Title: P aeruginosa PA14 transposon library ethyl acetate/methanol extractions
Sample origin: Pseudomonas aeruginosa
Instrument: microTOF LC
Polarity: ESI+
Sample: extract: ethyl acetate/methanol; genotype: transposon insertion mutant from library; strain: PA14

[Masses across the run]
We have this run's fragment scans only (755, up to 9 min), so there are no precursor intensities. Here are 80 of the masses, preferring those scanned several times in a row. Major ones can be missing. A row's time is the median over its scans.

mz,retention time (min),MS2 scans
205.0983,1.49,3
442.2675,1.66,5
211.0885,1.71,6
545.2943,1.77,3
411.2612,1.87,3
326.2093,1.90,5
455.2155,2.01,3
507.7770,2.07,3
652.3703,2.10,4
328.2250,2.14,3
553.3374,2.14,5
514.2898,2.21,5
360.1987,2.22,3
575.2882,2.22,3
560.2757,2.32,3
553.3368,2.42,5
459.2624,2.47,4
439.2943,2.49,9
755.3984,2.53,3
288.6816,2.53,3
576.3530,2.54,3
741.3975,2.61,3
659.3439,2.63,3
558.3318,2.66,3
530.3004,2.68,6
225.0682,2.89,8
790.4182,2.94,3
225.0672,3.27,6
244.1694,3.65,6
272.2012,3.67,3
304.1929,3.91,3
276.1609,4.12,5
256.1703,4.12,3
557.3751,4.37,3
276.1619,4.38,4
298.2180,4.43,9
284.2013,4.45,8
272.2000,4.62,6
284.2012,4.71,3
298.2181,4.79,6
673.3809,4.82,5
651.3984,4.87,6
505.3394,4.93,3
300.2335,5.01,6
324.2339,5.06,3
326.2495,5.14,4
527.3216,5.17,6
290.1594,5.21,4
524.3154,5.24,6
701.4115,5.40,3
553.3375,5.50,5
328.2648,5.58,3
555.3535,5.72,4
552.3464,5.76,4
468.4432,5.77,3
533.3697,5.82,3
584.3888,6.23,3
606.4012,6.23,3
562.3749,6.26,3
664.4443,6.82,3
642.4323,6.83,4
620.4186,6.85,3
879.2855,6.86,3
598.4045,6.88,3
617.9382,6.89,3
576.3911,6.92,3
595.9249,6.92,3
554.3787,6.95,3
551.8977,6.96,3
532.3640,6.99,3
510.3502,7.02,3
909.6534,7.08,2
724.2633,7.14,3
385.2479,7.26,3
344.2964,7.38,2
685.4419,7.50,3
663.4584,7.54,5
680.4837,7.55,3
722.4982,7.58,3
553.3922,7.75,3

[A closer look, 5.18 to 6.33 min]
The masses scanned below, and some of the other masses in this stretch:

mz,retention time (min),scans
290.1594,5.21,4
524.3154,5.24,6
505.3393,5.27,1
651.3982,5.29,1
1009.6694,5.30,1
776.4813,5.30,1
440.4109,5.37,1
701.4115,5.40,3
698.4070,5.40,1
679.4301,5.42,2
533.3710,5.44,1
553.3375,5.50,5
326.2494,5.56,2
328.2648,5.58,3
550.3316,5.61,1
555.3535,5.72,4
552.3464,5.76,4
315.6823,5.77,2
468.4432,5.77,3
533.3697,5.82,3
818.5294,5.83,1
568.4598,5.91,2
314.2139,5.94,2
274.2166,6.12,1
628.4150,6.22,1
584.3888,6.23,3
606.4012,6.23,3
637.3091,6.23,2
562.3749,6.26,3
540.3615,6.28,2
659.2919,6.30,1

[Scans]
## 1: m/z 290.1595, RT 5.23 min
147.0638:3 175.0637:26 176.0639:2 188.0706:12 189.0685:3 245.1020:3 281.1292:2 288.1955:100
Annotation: Tentative composition C14H20N5O2+. Much of the strong signal is not assigned to this ion.

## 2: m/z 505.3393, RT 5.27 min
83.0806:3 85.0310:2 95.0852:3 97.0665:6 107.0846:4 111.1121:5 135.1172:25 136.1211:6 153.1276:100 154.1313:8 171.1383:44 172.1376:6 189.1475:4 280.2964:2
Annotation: Likely Rha-C10-C10, CCCCCCCC(CC(=O)O)OC(=O)CC(CCCCCCC)OC1OC(C)C(O)C(O)C1O or a close isomer (C26H48O9, [M+H]+). Confidence 0.79. Class: Fatty Acyls.
Peaks: 97.0665: C6H9O+; 107.0846: C8H11+; 135.1172: C10H15+; 153.1276: C10H17O+; 171.1383: C10H19O2+

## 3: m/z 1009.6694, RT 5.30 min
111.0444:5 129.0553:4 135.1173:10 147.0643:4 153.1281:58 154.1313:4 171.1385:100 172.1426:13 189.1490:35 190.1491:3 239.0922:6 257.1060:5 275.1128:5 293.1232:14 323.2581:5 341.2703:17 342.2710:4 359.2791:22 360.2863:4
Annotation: Comes out with scan 2, and the two masses fit one molecule, C26H48O9, as [M+H]+ there and [2M+H]+ here. The ion is then C52H97O18+.
Peaks: 111.0444: C6H7O2+; 129.0553: C6H9O3+; 135.1173: C10H15+; 147.0643: C6H11O4+; 153.1281: C10H17O+; 171.1385: C10H19O2+; 189.1490: C10H21O3+; 239.0922: C12H15O5+; 275.1128: C12H19O7+; 293.1232: C12H21O8+; 323.2581: C20H35O3+; 341.2703: C20H37O4+; 359.2791: C20H39O5+

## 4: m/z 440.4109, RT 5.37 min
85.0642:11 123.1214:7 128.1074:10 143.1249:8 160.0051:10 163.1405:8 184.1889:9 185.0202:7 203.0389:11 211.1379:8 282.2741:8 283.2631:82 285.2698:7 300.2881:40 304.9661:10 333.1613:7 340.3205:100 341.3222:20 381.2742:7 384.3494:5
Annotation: Ion C27H54NO3+, likely [M+H]+ of C27H53NO3; structure open. Confidence 0.84.
Chance of each structure for C27H53NO3 [M+H]+: CCCCCCCCCCCCCCCC(=O)OCCN1C(C)(C)CC(O)CC1(C)C (in silico) (22%); other (78%)
Peaks: 85.0642: C5H9O+; 128.1074: C7H14NO+; 283.2631: C18H35O2+; 300.2881: C18H38NO2+; 340.3205: C21H42NO2+; 384.3494: C23H46NO3+ (C4H8 lost)

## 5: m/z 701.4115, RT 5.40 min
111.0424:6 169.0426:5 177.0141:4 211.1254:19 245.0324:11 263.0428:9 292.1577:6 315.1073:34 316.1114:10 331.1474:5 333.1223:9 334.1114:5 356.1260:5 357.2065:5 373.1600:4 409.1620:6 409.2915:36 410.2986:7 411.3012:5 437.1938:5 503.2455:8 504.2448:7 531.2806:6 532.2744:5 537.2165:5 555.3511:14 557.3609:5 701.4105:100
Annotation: Ion C34H62NaO13+, likely [M+Na]+ of C34H62O13; structure open. This scan alone may not settle the call. Confidence 0.80.
Chance of each structure for C34H62O13 [M+Na]+: CCCCCCCCCC(CC(=O)O)OC(=O)CC(CCCCCCC)OC1OC(C)C(O)C(O)C1OC1OC(C)C(O)C(O)C1O (27%); other (73%)
Peaks: 177.0141: C7H6NaO4+; 263.0428: C9H11O9+; 555.3511: C28H52NaO9+; 557.3609: C28H54NaO9+; 701.4105: C34H62NaO13+ (precursor)

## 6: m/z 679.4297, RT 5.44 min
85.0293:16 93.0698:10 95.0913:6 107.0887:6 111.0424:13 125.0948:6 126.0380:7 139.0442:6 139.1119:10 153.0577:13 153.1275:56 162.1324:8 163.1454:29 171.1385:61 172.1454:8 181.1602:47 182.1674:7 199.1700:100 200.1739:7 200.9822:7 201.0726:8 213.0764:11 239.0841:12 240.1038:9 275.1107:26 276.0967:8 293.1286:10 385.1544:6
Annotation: Comes out with scan 5, and together they fit one molecule, C34H62O13, as [M+Na]+ there and [M+H]+ here. That would make the ion C34H63O13+.
Chance of each structure for C34H62O13 [M+H]+: CCCCCCCCCC(CC(=O)O)OC(=O)CC(CCCCCCC)OC1OC(C)C(O)C(O)C1OC1OC(C)C(O)C(O)C1O (9%); CCCCCCCCCC(CC(=O)OC(CCCCCCC)CC(=O)O)OC1OC(C)C(O)C(O)C1OC1OC(C)C(O)C(O)C1O (7%); other (84%)
Peaks: 85.0293: C4H5O2+; 93.0698: C7H9+; 111.0424: C6H7O2+; 125.0948: C8H13O+; 139.1119: C9H15O+; 153.1275: C10H17O+; 171.1385: C10H19O2+; 181.1602: C12H21O+; 199.1700: C12H23O2+; 213.0764: C10H13O5+; 239.0841: C19H11+; 275.1107: C12H19O7+

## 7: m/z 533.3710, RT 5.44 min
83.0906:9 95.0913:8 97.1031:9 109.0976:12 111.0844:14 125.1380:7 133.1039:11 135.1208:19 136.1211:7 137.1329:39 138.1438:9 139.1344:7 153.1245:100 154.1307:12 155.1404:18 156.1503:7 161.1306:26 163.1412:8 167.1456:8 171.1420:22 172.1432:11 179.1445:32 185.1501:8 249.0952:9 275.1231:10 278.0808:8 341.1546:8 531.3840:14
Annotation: Tentative composition C28H53O9+. Much of the strong signal is not assigned to this ion.

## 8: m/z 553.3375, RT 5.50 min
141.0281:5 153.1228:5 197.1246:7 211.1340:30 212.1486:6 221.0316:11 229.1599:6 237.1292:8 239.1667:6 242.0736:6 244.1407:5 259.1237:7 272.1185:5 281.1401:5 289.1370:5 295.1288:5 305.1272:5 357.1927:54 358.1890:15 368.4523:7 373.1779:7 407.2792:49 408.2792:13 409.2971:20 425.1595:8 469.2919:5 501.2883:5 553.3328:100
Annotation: Ion C28H50NaO9+, likely [M+Na]+ of C28H50O9; structure open. This scan alone may not settle the call. Confidence 0.92.
Chance of each structure for C28H50O9 [M+Na]+: CCCCCCC=CCC(CC(=O)OC(CCCCCCC)CC(=O)O)OC1OC(C)C(O)C(O)C1O (18%); CCCCCCCC=CC(CC(=O)O)OC(=O)CC(CCCCCCC)OC1OC(C)C(O)C(O)C1O (in silico) (6%); other (76%)
Peaks: 211.1340: C12H19O3+; 221.0316: C7H9O8+; 229.1599: C16H21O+; 237.1292: C17H17O+; 239.1667: C14H23O3+; 281.1401: C15H21O5+; 357.1927: C18H29O7+; 553.3328: C28H50NaO9+ (precursor)

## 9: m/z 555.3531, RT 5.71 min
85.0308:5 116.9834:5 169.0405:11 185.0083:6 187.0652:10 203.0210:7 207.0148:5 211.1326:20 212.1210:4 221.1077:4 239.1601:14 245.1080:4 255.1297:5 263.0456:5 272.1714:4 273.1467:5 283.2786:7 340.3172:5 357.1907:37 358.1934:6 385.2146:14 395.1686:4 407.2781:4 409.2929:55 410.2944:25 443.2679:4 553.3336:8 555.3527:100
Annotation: Tentatively CCCCCCCCCC(CC(=O)O)OC(=O)CC(CCCCCCC)OC1OC(C)C(O)C(O)C1O or a related isomer (C28H52O9, [M+Na]+). This scan alone may not settle the call. Confidence 0.51.
Chance of each structure for C28H52O9 [M+Na]+: CCCCCCCCCC(CC(=O)O)OC(=O)CC(CCCCCCC)OC1OC(C)C(O)C(O)C1O (34%); CCCCCCCCCC(CC(=O)OC(CCCCCCC)CC(=O)O)OC1OC(C)C(O)C(O)C1O (11%); other (55%)
Peaks: 116.9834: C3HO5+; 185.0083: C7H5O6+; 203.0210: C7H7O7+; 207.0148: C6H7O8+; 239.1601: C12H24NaO3+; 407.2781: C22H40NaO5+; 409.2929: C22H42NaO5+; 443.2679: C23H39O8+; 555.3527: C28H52NaO9+ (precursor)

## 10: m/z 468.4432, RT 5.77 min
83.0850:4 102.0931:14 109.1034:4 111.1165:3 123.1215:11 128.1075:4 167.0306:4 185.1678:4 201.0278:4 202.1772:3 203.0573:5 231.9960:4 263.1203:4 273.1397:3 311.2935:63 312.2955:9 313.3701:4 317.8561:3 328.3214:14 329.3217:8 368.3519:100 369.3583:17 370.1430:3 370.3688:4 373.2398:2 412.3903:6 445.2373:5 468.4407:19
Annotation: Tentatively CCCCCCCCCCCCCCCCCC(=O)OCCN1C(C)(C)CC(O)CC1(C)C or a related isomer (C29H57NO3, [M+H]+). Confidence 0.67.
Peaks: 83.0850: C6H11+; 102.0931: C5H12NO+; 311.2935: C20H39O2+; 328.3214: C20H42NO2+; 368.3519: C23H46NO2+; 370.3688: C23H48NO2+ (C6H10O lost); 468.4407: C29H58NO3+ (precursor)

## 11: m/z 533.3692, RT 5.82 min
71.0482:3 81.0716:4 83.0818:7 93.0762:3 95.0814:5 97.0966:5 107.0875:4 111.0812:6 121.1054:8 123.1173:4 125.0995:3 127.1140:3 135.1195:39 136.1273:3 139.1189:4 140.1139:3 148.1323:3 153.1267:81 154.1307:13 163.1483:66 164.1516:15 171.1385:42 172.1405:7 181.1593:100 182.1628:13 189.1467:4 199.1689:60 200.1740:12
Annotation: Tentatively CCCCCCCCCC(CC(=O)OC(CCCCCCC)CC(=O)O)OC1OC(C)C(O)C(O)C1O or a related isomer (C28H52O9, [M+H]+). Confidence 0.52. Class: Fatty Acyls.
Chance of each structure for C28H52O9 [M+H]+: CCCCCCCCCC(CC(=O)OC(CCCCCCC)CC(=O)O)OC1OC(C)C(O)C(O)C1O (26%); CCCCCCCCCC(CC(=O)O)OC(=O)CC(CCCCCCC)OC1OC(C)C(O)C(O)C1O (18%); other (56%)
Peaks: 81.0716: C6H9+; 111.0812: C7H11O+; 153.1267: C10H17O+; 163.1483: C12H19+; 171.1385: C10H19O2+; 181.1593: C12H21O+; 199.1689: C12H23O2+

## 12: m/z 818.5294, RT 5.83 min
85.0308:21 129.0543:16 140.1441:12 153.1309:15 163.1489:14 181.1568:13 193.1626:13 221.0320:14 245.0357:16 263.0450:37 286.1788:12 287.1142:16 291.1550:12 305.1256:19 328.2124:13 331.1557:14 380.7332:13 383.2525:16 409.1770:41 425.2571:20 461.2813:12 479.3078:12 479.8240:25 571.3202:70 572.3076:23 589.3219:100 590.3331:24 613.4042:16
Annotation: Tentative composition C42H76NO14+. Confidence 0.68.
Peaks: 129.0543: C6H9O3+; 140.1441: C9H18N+; 163.1489: C12H19+; 181.1568: C12H21O+; 286.1788: C18H24NO2+; 287.1142: C13H19O7+; 328.2124: C17H30NO5+; 331.1557: C19H23O5+; 409.1770: C28H25O3+; 572.3076: C28H46NO11+; 589.3219: C29H49O12+; 590.3331: C25H52NO14+

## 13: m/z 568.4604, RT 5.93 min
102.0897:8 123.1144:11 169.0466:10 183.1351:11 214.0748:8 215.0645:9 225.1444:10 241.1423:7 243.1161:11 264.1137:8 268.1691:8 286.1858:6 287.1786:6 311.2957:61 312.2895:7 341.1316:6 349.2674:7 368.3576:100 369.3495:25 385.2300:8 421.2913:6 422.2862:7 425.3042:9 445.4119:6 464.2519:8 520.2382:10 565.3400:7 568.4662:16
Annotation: Tentative composition C33H62NO6+. This scan alone may not settle the call. Much of the strong signal is not assigned to this ion.

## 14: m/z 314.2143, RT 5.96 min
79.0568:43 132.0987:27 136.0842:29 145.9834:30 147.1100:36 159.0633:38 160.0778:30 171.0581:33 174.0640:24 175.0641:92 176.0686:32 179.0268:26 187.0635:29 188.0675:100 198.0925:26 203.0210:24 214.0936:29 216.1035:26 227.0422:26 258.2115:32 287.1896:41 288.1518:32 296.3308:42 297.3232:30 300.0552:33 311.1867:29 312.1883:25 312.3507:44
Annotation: Tentative composition C20H28NO2+. This scan alone may not settle the call.

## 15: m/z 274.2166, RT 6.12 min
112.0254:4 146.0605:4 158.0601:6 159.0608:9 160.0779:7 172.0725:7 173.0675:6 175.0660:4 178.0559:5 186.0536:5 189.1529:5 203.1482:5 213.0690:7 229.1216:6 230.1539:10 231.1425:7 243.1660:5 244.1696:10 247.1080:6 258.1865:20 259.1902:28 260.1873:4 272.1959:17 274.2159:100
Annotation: Ion formula C18H28NO+; adduct and structure open. This scan alone may not settle the call.

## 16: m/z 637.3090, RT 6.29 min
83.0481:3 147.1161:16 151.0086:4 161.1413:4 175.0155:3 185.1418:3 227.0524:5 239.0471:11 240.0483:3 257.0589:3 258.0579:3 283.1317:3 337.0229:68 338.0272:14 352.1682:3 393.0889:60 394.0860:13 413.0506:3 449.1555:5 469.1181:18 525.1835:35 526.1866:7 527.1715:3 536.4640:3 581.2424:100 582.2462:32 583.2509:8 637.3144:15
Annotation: Tentative composition C33H51O8P2+. Confidence 0.58.
Chance of each structure for C33H50O8P2 [M+H]+: CC(C)(C)c1ccc(OP2(=O)OCC3(CO2)COP(=O)(Oc2ccc(C(C)(C)C)cc2C(C)(C)C)OC3)c(C(C)(C)C)c1 (47%); other (53%)
Peaks: 147.1161: C11H15+; 393.0889: C15H23O8P2+; 469.1181: C21H27O8P2+; 525.1835: C25H35O8P2+; 581.2424: C29H43O8P2+ (C4H8 lost)

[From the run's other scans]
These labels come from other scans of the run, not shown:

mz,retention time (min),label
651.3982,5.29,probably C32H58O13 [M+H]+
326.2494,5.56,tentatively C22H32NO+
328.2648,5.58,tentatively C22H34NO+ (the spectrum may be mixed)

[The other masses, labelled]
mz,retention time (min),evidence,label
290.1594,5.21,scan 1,tentatively C14H20N5O2+ (the spectrum may be mixed)
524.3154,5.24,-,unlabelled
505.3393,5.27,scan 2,"likely Rha-C10-C10 or an isomer, C26H48O9 [M+H]+"
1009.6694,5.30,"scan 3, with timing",probably [2M+H]+ of the molecule that gives 505.3393 (likely Rha-C10-C10 or an isomer)
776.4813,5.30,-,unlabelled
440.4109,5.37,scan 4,probably C27H53NO3 [M+H]+
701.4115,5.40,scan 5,probably C34H62O13 [M+Na]+
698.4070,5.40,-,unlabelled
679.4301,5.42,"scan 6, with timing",probably [M+H]+ of the molecule that gives 701.4115 (C34H62O13)
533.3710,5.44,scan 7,tentatively C28H53O9+ (the spectrum may be mixed)
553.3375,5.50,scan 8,probably C28H50O9 [M+Na]+
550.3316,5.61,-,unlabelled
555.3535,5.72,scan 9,"tentatively CCCCCCCCCC(CC(=O)O)OC(=O)CC(CCCCCCC)OC1OC(C)C(O)C(O)C1O or an isomer, C28H52O9 [M+Na]+"
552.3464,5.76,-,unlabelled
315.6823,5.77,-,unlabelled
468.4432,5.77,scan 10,"tentatively CCCCCCCCCCCCCCCCCC(=O)OCCN1C(C)(C)CC(O)CC1(C)C or an isomer, C29H57NO3 [M+H]+, usually a lab contaminant"
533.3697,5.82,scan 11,"tentatively CCCCCCCCCC(CC(=O)OC(CCCCCCC)CC(=O)O)OC1OC(C)C(O)C(O)C1O or an isomer, C28H52O9 [M+H]+"
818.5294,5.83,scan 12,tentatively C42H76NO14+
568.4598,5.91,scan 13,tentatively C33H62NO6+ (the spectrum may be mixed)
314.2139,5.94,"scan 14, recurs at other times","tentatively C20H28NO2+ (perhaps background, or a peak's tail)"
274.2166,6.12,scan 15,probably C18H28NO+
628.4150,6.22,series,"likely a PEG-type polymer or detergent, in a series with steps of C2H4O"
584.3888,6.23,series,"likely a PEG-type polymer or detergent, in a series with steps of C2H4O"
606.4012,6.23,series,"likely a PEG-type polymer or detergent, in a series with steps of C2H4O"
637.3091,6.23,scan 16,tentatively C33H51O8P2+
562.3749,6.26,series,"likely a PEG-type polymer or detergent, in a series with steps of C2H4O"
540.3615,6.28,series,"likely a PEG-type polymer or detergent, in a series with steps of C2H4O"
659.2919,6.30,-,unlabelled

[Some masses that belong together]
- At 5.27 min, 2 masses probably come from one molecule, likely Rha-C10-C10 or an isomer (C26H48O9): 505.3393 [M+H]+ and 1009.6694 [2M+H]+.
- At 5.40 min, 2 masses probably come from one molecule, C34H62O13: 701.4115 [M+Na]+ and 679.4301 [M+H]+.